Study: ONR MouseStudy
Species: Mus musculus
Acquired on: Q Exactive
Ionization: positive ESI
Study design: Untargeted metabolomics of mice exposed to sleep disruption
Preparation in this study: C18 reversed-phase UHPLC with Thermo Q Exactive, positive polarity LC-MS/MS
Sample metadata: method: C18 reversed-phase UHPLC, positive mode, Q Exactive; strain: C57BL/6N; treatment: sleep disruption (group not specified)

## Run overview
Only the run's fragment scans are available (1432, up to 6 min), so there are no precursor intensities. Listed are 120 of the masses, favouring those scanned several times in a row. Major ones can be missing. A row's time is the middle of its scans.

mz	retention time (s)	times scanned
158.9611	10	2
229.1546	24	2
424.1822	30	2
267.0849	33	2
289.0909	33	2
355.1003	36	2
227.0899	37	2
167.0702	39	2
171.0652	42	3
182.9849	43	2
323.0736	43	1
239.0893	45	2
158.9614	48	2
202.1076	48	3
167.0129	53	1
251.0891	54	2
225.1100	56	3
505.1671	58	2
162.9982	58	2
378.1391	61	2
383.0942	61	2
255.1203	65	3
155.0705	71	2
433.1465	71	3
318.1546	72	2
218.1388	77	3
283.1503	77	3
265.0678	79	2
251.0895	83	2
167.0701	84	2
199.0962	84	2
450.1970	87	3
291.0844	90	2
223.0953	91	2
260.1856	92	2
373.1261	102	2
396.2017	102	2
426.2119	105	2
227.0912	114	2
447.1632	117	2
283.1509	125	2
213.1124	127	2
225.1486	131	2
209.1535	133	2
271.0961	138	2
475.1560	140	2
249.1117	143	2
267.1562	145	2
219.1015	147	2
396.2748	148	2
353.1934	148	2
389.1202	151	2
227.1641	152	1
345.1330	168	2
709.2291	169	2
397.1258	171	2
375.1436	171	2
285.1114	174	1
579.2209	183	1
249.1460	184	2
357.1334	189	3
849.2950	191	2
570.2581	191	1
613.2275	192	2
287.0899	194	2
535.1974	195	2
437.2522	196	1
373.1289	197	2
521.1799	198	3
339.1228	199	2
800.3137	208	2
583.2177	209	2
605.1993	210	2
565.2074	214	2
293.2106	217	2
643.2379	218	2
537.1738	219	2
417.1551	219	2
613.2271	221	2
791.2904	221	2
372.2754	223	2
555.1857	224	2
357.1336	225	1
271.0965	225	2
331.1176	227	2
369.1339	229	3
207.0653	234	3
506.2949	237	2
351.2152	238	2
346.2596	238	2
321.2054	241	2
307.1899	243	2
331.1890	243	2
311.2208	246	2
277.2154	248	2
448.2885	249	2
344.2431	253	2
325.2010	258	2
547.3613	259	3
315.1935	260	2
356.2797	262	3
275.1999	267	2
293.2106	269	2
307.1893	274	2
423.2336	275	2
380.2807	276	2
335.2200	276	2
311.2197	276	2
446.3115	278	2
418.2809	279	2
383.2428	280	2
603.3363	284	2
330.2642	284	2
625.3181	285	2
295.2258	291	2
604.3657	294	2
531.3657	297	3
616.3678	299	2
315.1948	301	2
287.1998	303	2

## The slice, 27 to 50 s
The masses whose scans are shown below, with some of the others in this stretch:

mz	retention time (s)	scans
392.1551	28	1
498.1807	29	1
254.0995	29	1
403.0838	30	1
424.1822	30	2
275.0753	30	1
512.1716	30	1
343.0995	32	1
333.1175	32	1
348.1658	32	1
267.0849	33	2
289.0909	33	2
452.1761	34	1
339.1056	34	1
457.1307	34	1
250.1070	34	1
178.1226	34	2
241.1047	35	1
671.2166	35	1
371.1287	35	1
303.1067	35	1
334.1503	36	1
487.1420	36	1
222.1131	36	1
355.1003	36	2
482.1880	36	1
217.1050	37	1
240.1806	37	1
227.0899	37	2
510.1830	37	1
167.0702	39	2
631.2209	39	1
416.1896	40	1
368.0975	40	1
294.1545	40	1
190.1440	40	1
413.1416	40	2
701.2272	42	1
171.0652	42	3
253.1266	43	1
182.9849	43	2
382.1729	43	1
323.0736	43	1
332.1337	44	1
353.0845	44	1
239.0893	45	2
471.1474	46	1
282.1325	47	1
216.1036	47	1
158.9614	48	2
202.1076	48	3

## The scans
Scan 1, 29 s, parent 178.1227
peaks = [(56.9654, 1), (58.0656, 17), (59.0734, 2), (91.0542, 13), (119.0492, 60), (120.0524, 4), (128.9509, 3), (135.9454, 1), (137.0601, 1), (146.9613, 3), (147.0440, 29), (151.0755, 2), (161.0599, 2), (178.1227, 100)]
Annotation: Likely formula C11H16NO ([M]+, ion C11H16NO+).
Fragment ions: m/z 58.0656 C3H8N+ | m/z 91.0542 C7H7+ | m/z 119.0492 C8H7O+ | m/z 178.1227 precursor
Structure candidates for C11H16NO [M]+, most likely first: 0.31 (2-formylphenyl)methyl-trimethylazanium, C[N+](C)(C)Cc1ccccc1C=O | 0.18 trimethyl(phenacyl)azanium, C[N+](C)(C)CC(=O)c1ccccc1 | 0.11 (3-formylphenyl)methyl-trimethylazanium, C[N+](C)(C)Cc1cccc(C=O)c1 | 0.40 not listed

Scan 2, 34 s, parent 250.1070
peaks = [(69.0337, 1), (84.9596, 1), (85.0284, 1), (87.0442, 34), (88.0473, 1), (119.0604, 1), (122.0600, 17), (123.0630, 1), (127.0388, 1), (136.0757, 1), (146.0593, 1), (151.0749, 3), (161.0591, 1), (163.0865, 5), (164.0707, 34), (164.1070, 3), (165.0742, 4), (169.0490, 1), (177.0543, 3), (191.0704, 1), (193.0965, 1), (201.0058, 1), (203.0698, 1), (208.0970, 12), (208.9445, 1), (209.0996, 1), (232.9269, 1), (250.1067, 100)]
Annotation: Ion formula C13H16NO4+; adduct and structure open.
Fragment ions: m/z 87.0442 C4H7O2+ | m/z 122.0600 C7H8NO+ | m/z 151.0749 C9H11O2+ | m/z 164.0707 C9H10NO2+ | m/z 164.1070 C10H14NO+ | m/z 177.0543 C10H9O3+ | m/z 208.0970 C11H14NO3+ | m/z 250.1067 precursor

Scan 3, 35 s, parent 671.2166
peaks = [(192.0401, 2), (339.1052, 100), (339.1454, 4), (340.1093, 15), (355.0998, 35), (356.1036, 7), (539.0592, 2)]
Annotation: Formula candidates: C24H40N4O16P+ 0.42.

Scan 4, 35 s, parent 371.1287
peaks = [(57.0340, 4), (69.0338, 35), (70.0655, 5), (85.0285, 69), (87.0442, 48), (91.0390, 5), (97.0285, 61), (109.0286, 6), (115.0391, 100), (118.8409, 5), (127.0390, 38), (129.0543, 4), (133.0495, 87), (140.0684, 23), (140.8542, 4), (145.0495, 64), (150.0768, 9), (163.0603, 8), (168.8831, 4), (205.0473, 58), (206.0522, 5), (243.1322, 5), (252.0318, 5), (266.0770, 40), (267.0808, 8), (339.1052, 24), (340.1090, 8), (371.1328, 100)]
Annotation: Small ions: 127.0390 C6H7O3+, 115.0391 C5H7O3+, 109.0286 C6H5O2+, 97.0285 C5H5O2+, 87.0442 C4H7O2+, 85.0285 C4H5O2+, 69.0338 C4H5O+.

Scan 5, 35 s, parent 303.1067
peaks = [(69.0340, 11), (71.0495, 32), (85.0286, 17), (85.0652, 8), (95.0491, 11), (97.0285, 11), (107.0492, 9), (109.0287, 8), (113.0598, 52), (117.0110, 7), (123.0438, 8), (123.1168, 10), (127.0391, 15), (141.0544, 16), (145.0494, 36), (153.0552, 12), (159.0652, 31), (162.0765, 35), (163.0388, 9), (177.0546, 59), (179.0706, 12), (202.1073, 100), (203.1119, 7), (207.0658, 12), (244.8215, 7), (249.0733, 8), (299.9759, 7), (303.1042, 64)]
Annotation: Likely formula C13H18O8 ([M+H]+, ion C13H19O8+). This scan alone may not settle the call.
Fragment ions: m/z 69.0340 C4H5O+ | m/z 71.0495 C4H7O+ | m/z 85.0286 C4H5O2+ | m/z 85.0652 C5H9O+ | m/z 95.0491 C6H7O+ | m/z 97.0285 C5H5O2+ | m/z 107.0492 C7H7O+ | m/z 109.0287 C6H5O2+ | m/z 113.0598 C6H9O2+ | m/z 123.0438 C7H7O2+ | m/z 123.1168 C9H15+ | m/z 127.0391 C6H7O3+ | m/z 141.0544 C7H9O3+ | m/z 145.0494 C6H9O4+ | m/z 153.0552 C8H9O3+ | m/z 159.0652 C7H11O4+ | m/z 163.0388 C9H7O3+ | m/z 177.0546 C10H9O3+ | m/z 179.0706 C10H11O3+ | m/z 207.0658 C11H11O4+ | m/z 303.1042 precursor
Structure candidates for C13H18O8 [M+H]+, most likely first: 0.16 Tachioside, COc1cc(OC2OC(CO)C(O)C(O)C2O)ccc1O | 0.84 not listed

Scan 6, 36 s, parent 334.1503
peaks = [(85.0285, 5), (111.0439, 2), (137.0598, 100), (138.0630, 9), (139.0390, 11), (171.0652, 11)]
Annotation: [M+NH4]+ of C14H20O8; a weak lead is vanilloloside, COc1cc(CO)ccc1OC1OC(CO)C(O)C(O)C1O or something close to it.
Fragment ions: m/z 85.0285 C4H5O2+ | m/z 137.0598 C8H9O2+ | m/z 139.0390 C7H7O3+ | m/z 171.0652 C8H11O4+
Structure candidates for C14H20O8 [M+NH4]+, most likely first: 0.12 vanilloloside, COc1cc(CO)ccc1OC1OC(CO)C(O)C(O)C1O | 0.09 2-Hydroxy-4-(2-hydroxyethyl)phenyl-beta-D-glucopyranoside, OCCc1ccc(OC2OC(CO)C(O)C(O)C2O)c(O)c1 | 0.03 OCC1OC(OCCc2ccc(O)cc2O)C(O)C(O)C1O | 0.76 not listed

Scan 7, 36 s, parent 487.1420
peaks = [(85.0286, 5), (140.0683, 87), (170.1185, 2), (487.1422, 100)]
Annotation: Ion formula C19H28NaO13+; adduct and structure open. Another ion of the same compound would help confirm this.

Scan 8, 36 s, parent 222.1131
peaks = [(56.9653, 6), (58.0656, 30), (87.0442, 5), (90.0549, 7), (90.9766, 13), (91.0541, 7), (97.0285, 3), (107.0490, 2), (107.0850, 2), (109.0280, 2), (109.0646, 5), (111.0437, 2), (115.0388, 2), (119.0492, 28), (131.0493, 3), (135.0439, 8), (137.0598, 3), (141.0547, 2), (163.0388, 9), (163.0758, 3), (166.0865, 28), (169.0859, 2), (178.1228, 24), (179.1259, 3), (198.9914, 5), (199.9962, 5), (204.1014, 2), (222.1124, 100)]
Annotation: Likely formula C12H15NO3 ([M+H]+, ion C12H16NO3+).
Fragment ions: m/z 58.0656 C3H8N+ | m/z 87.0442 C4H7O2+ | m/z 90.0549 C3H8NO2+ | m/z 91.0541 C7H7+ | m/z 97.0285 C5H5O2+ | m/z 107.0490 C7H7O+ | m/z 107.0850 C8H11+ | m/z 109.0280 C6H5O2+ | m/z 109.0646 C7H9O+ | m/z 111.0437 C6H7O2+ | m/z 115.0388 C5H7O3+ | m/z 119.0492 C8H7O+ | m/z 131.0493 C9H7O+ | m/z 135.0439 C8H7O2+ | m/z 137.0598 C8H9O2+ | m/z 141.0547 C7H9O3+ | m/z 163.0388 C9H7O3+ | m/z 163.0758 C10H11O2+ | m/z 166.0865 C9H12NO2+ | m/z 169.0859 C9H13O3+ | m/z 178.1228 C11H16NO+ | m/z 204.1014 C12H14NO2+ | m/z 222.1124 precursor

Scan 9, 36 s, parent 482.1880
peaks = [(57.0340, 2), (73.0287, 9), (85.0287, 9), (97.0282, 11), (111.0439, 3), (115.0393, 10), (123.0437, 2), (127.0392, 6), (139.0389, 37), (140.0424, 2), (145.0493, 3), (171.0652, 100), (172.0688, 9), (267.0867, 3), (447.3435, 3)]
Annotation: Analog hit: Primeverin | COC(=O)c1ccc(OC)cc1OC1OC(COC2OCC(O)C(O)C2O)C(O)C(O)C1O | [M+NH4]+ | delta -12.0000 | -C. That gives C19H28O13 ([M+NH4]+). Treat the relationship as a lead only.
Fragment ions: m/z 73.0287 C3H5O2+ | m/z 85.0287 C4H5O2+ | m/z 97.0282 C5H5O2+ | m/z 111.0439 C6H7O2+ | m/z 115.0393 C5H7O3+ | m/z 123.0437 C7H7O2+ | m/z 127.0392 C6H7O3+ | m/z 139.0389 C7H7O3+ | m/z 145.0493 C6H9O4+ | m/z 171.0652 C8H11O4+

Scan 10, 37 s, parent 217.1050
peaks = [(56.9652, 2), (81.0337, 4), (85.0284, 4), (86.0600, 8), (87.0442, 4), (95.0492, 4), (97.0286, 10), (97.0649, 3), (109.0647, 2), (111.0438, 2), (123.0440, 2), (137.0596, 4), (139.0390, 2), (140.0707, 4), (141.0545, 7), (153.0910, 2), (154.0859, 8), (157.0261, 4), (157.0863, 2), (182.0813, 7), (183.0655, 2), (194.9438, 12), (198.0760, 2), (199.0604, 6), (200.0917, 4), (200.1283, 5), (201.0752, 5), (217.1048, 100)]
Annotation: Small ions: 140.0707 C7H10NO2+, 86.0600 C4H8NO+.

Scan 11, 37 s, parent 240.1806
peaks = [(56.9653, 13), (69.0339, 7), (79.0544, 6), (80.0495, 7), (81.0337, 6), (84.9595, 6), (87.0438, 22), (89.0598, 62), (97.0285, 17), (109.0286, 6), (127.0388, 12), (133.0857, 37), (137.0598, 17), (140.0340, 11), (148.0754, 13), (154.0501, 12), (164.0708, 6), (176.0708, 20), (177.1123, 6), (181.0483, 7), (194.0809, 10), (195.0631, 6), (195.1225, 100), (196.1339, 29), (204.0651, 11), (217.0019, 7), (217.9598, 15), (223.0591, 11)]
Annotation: Tentative composition C10H26NO5+. This scan alone may not settle the call.

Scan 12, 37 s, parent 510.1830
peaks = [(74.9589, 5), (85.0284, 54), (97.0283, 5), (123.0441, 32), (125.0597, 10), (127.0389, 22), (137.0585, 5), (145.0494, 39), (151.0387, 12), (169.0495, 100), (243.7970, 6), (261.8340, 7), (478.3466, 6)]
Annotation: [M+NH4]+ of C20H28O14; a weak lead is COc1cc(C(=O)OC2OC(CO)C(O)C(O)C2O)ccc1OC1OC(CO)C(O)C(O)C1O or something close to it.
Fragment ions: m/z 85.0284 C4H5O2+ | m/z 97.0283 C5H5O2+ | m/z 123.0441 C7H7O2+ | m/z 125.0597 C7H9O2+ | m/z 127.0389 C6H7O3+ | m/z 145.0494 C6H9O4+ | m/z 151.0387 C8H7O3+ | m/z 169.0495 C8H9O4+

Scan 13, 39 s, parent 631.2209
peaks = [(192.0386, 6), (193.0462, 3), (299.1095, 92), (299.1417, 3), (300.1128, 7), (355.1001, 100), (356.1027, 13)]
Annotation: Likely formula C26H40O16 ([M+Na]+, ion C26H40NaO16+).
Fragment ions: m/z 299.1095 C12H20NaO7+ | m/z 355.1001 C14H20NaO9+

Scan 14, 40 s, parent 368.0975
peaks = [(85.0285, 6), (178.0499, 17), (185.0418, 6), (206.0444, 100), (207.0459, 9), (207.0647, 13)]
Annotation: Likely formula C16H17NO9 ([M+H]+, ion C16H18NO9+).
Fragment ions: m/z 85.0285 C4H5O2+ | m/z 178.0499 C9H8NO3+ | m/z 206.0444 C10H8NO4+ | m/z 207.0647 C11H11O4+
Structure candidates for C16H17NO9 [M+H]+, most likely first: 0.19 Xanthurenate-8-O-glucoside, O=C(O)c1cc(O)c2cccc(OC3OC(CO)C(O)C(O)C3O)c2n1 | 0.03 O=C(O)c1cc(OC2OC(CO)C(O)C(O)C2O)c2cccc(O)c2n1 | 0.78 not listed

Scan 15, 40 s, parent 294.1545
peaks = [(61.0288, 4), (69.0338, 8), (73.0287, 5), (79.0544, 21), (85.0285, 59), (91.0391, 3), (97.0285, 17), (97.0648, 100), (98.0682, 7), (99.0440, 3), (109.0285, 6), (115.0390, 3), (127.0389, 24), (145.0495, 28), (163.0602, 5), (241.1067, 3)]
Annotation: Likely formula C12H20O7 ([M+NH4]+, ion C12H24NO7+).
Fragment ions: m/z 69.0338 C4H5O+ | m/z 73.0287 C3H5O2+ | m/z 79.0544 C6H7+ | m/z 85.0285 C4H5O2+ | m/z 97.0285 C5H5O2+ | m/z 97.0648 C6H9O+ | m/z 109.0285 C6H5O2+ | m/z 127.0389 C6H7O3+ | m/z 145.0495 C6H9O4+ | m/z 163.0602 C6H11O5+
Structure candidates for C12H20O7 [M+NH4]+, most likely first: 0.07 O=C1CCC(OC2OC(CO)C(O)C(O)C2O)CC1 | 0.06 OCC1OC(OC2CC=CCC2O)C(O)C(O)C1O (in silico) | 0.87 not listed

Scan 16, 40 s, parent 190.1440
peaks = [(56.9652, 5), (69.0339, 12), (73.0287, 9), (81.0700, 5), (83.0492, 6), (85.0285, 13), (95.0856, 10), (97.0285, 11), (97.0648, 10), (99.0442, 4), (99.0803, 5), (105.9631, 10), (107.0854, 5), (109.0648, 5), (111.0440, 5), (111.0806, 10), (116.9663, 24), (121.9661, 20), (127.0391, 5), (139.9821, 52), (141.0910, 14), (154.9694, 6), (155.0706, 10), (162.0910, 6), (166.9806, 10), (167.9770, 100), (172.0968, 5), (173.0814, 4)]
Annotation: Tentative composition C9H20NO3+. Some main peaks are unassigned, so the spectrum may be mixed.

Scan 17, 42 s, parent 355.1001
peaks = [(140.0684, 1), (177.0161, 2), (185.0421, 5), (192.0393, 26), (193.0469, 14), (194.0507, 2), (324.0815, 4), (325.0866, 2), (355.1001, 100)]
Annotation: [M+Na]+ of C14H20O9; a weak lead is Leonuriside A, COc1cc(O)cc(OC)c1OC1OC(CO)C(O)C(O)C1O or something close to it.
Fragment ions: m/z 177.0161 C7H6NaO4+ | m/z 185.0421 C6H10NaO5+ | m/z 192.0393 C8H9NaO4+• | m/z 193.0469 C8H10NaO4+ | m/z 324.0815 C13H17NaO8+• | m/z 355.1001 precursor
Structure candidates for C14H20O9 [M+Na]+, most likely first: 0.32 Leonuriside A, COc1cc(O)cc(OC)c1OC1OC(CO)C(O)C(O)C1O | 0.16 Koaburaside, COc1cc(OC2OC(CO)C(O)C(O)C2O)cc(OC)c1O | 0.52 not listed

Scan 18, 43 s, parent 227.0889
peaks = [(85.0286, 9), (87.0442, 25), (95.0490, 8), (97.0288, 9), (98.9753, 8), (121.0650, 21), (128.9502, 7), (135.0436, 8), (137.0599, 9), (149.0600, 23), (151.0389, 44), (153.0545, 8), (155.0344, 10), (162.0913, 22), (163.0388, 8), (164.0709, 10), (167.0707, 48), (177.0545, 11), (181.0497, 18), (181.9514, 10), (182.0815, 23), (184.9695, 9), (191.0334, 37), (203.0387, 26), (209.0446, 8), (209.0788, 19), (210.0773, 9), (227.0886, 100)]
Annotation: Tentative composition C9H16NaO5+. This spectrum alone may not be enough to confirm it.

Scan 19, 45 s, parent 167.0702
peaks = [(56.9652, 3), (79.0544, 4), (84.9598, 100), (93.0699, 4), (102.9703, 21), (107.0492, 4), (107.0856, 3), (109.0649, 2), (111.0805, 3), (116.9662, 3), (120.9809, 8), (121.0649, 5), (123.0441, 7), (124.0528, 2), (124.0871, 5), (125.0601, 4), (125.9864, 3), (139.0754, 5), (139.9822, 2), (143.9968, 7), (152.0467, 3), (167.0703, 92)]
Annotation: Likely formula C9H10O3 ([M+H]+, ion C9H11O3+). Some main peaks are unassigned, so the spectrum may be mixed.

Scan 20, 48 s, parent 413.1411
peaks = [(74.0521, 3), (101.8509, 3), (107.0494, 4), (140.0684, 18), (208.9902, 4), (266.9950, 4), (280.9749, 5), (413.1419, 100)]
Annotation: Tentative composition C17H26NaO10+. Another ion of the same compound would help confirm this.

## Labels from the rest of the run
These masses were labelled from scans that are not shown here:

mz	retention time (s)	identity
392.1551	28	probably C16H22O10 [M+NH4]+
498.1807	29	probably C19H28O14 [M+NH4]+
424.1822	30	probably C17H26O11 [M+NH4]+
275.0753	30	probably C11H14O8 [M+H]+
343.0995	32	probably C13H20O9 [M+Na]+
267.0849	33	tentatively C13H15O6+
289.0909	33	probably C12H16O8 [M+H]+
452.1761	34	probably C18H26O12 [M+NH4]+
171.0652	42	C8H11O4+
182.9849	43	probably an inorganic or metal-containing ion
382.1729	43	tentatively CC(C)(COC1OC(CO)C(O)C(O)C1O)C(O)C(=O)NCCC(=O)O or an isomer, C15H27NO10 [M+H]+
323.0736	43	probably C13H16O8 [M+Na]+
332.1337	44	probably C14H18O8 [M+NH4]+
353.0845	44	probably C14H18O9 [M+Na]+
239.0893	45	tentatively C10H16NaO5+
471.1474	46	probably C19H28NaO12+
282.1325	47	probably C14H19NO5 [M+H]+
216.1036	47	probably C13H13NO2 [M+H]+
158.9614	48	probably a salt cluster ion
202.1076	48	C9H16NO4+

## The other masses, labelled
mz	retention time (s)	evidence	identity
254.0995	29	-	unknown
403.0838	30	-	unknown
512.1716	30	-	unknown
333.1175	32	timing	probably [M+H]+ of the molecule that gives 355.1003 (tentatively Leonuriside A or an isomer)
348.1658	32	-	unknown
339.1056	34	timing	probably [M+Na]+ of the molecule that gives 334.1503 (tentatively vanilloloside or an isomer)
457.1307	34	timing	probably [M+Na]+ of the molecule that gives 452.1761 (C18H26O12)
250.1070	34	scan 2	C13H16NO4+
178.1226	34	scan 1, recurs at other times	probably C11H16NO [M]+ (perhaps background, or a peak's tail)
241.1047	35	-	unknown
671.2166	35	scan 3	unknown
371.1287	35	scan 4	unknown
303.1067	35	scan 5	probably C13H18O8 [M+H]+
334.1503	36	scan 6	tentatively vanilloloside or an isomer, C14H20O8 [M+NH4]+
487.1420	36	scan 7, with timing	probably [M+Na]+ of the molecule that gives 482.1880 (C19H28O13)
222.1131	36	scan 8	probably C12H15NO3 [M+H]+
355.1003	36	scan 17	tentatively Leonuriside A or an isomer, C14H20O9 [M+Na]+
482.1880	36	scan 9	probably C19H28O13 [M+NH4]+
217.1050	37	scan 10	unknown
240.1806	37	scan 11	tentatively C10H26NO5+
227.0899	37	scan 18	tentatively C9H16NaO5+
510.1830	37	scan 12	tentatively COc1cc(C(=O)OC2OC(CO)C(O)C(O)C2O)ccc1OC1OC(CO)C(O)C(O)C1O or an isomer, C20H28O14 [M+NH4]+
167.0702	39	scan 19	probably C9H10O3 [M+H]+ (the spectrum may be mixed)
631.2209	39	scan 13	probably C26H40O16 [M+Na]+
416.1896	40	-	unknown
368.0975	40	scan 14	probably C16H17NO9 [M+H]+
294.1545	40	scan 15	probably C12H20O7 [M+NH4]+
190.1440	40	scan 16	tentatively C9H20NO3+ (the spectrum may be mixed)
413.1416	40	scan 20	tentatively C17H26NaO10+
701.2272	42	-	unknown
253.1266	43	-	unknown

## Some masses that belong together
- At 34 s, 2 masses probably come from one molecule, C18H26O12: 452.1761 [M+NH4]+ and 457.1307 [M+Na]+.
- At 36 s, 2 masses probably come from one molecule, tentatively vanilloloside or an isomer (C14H20O8): 334.1503 [M+NH4]+ and 339.1056 [M+Na]+.
- At 36 s, 2 masses probably come from one molecule, tentatively Leonuriside A or an isomer (C14H20O9): 355.1003 [M+Na]+ and 333.1175 [M+H]+.
- At 36 s, 2 masses probably come from one molecule, C19H28O13: 482.1880 [M+NH4]+ and 487.1420 [M+Na]+.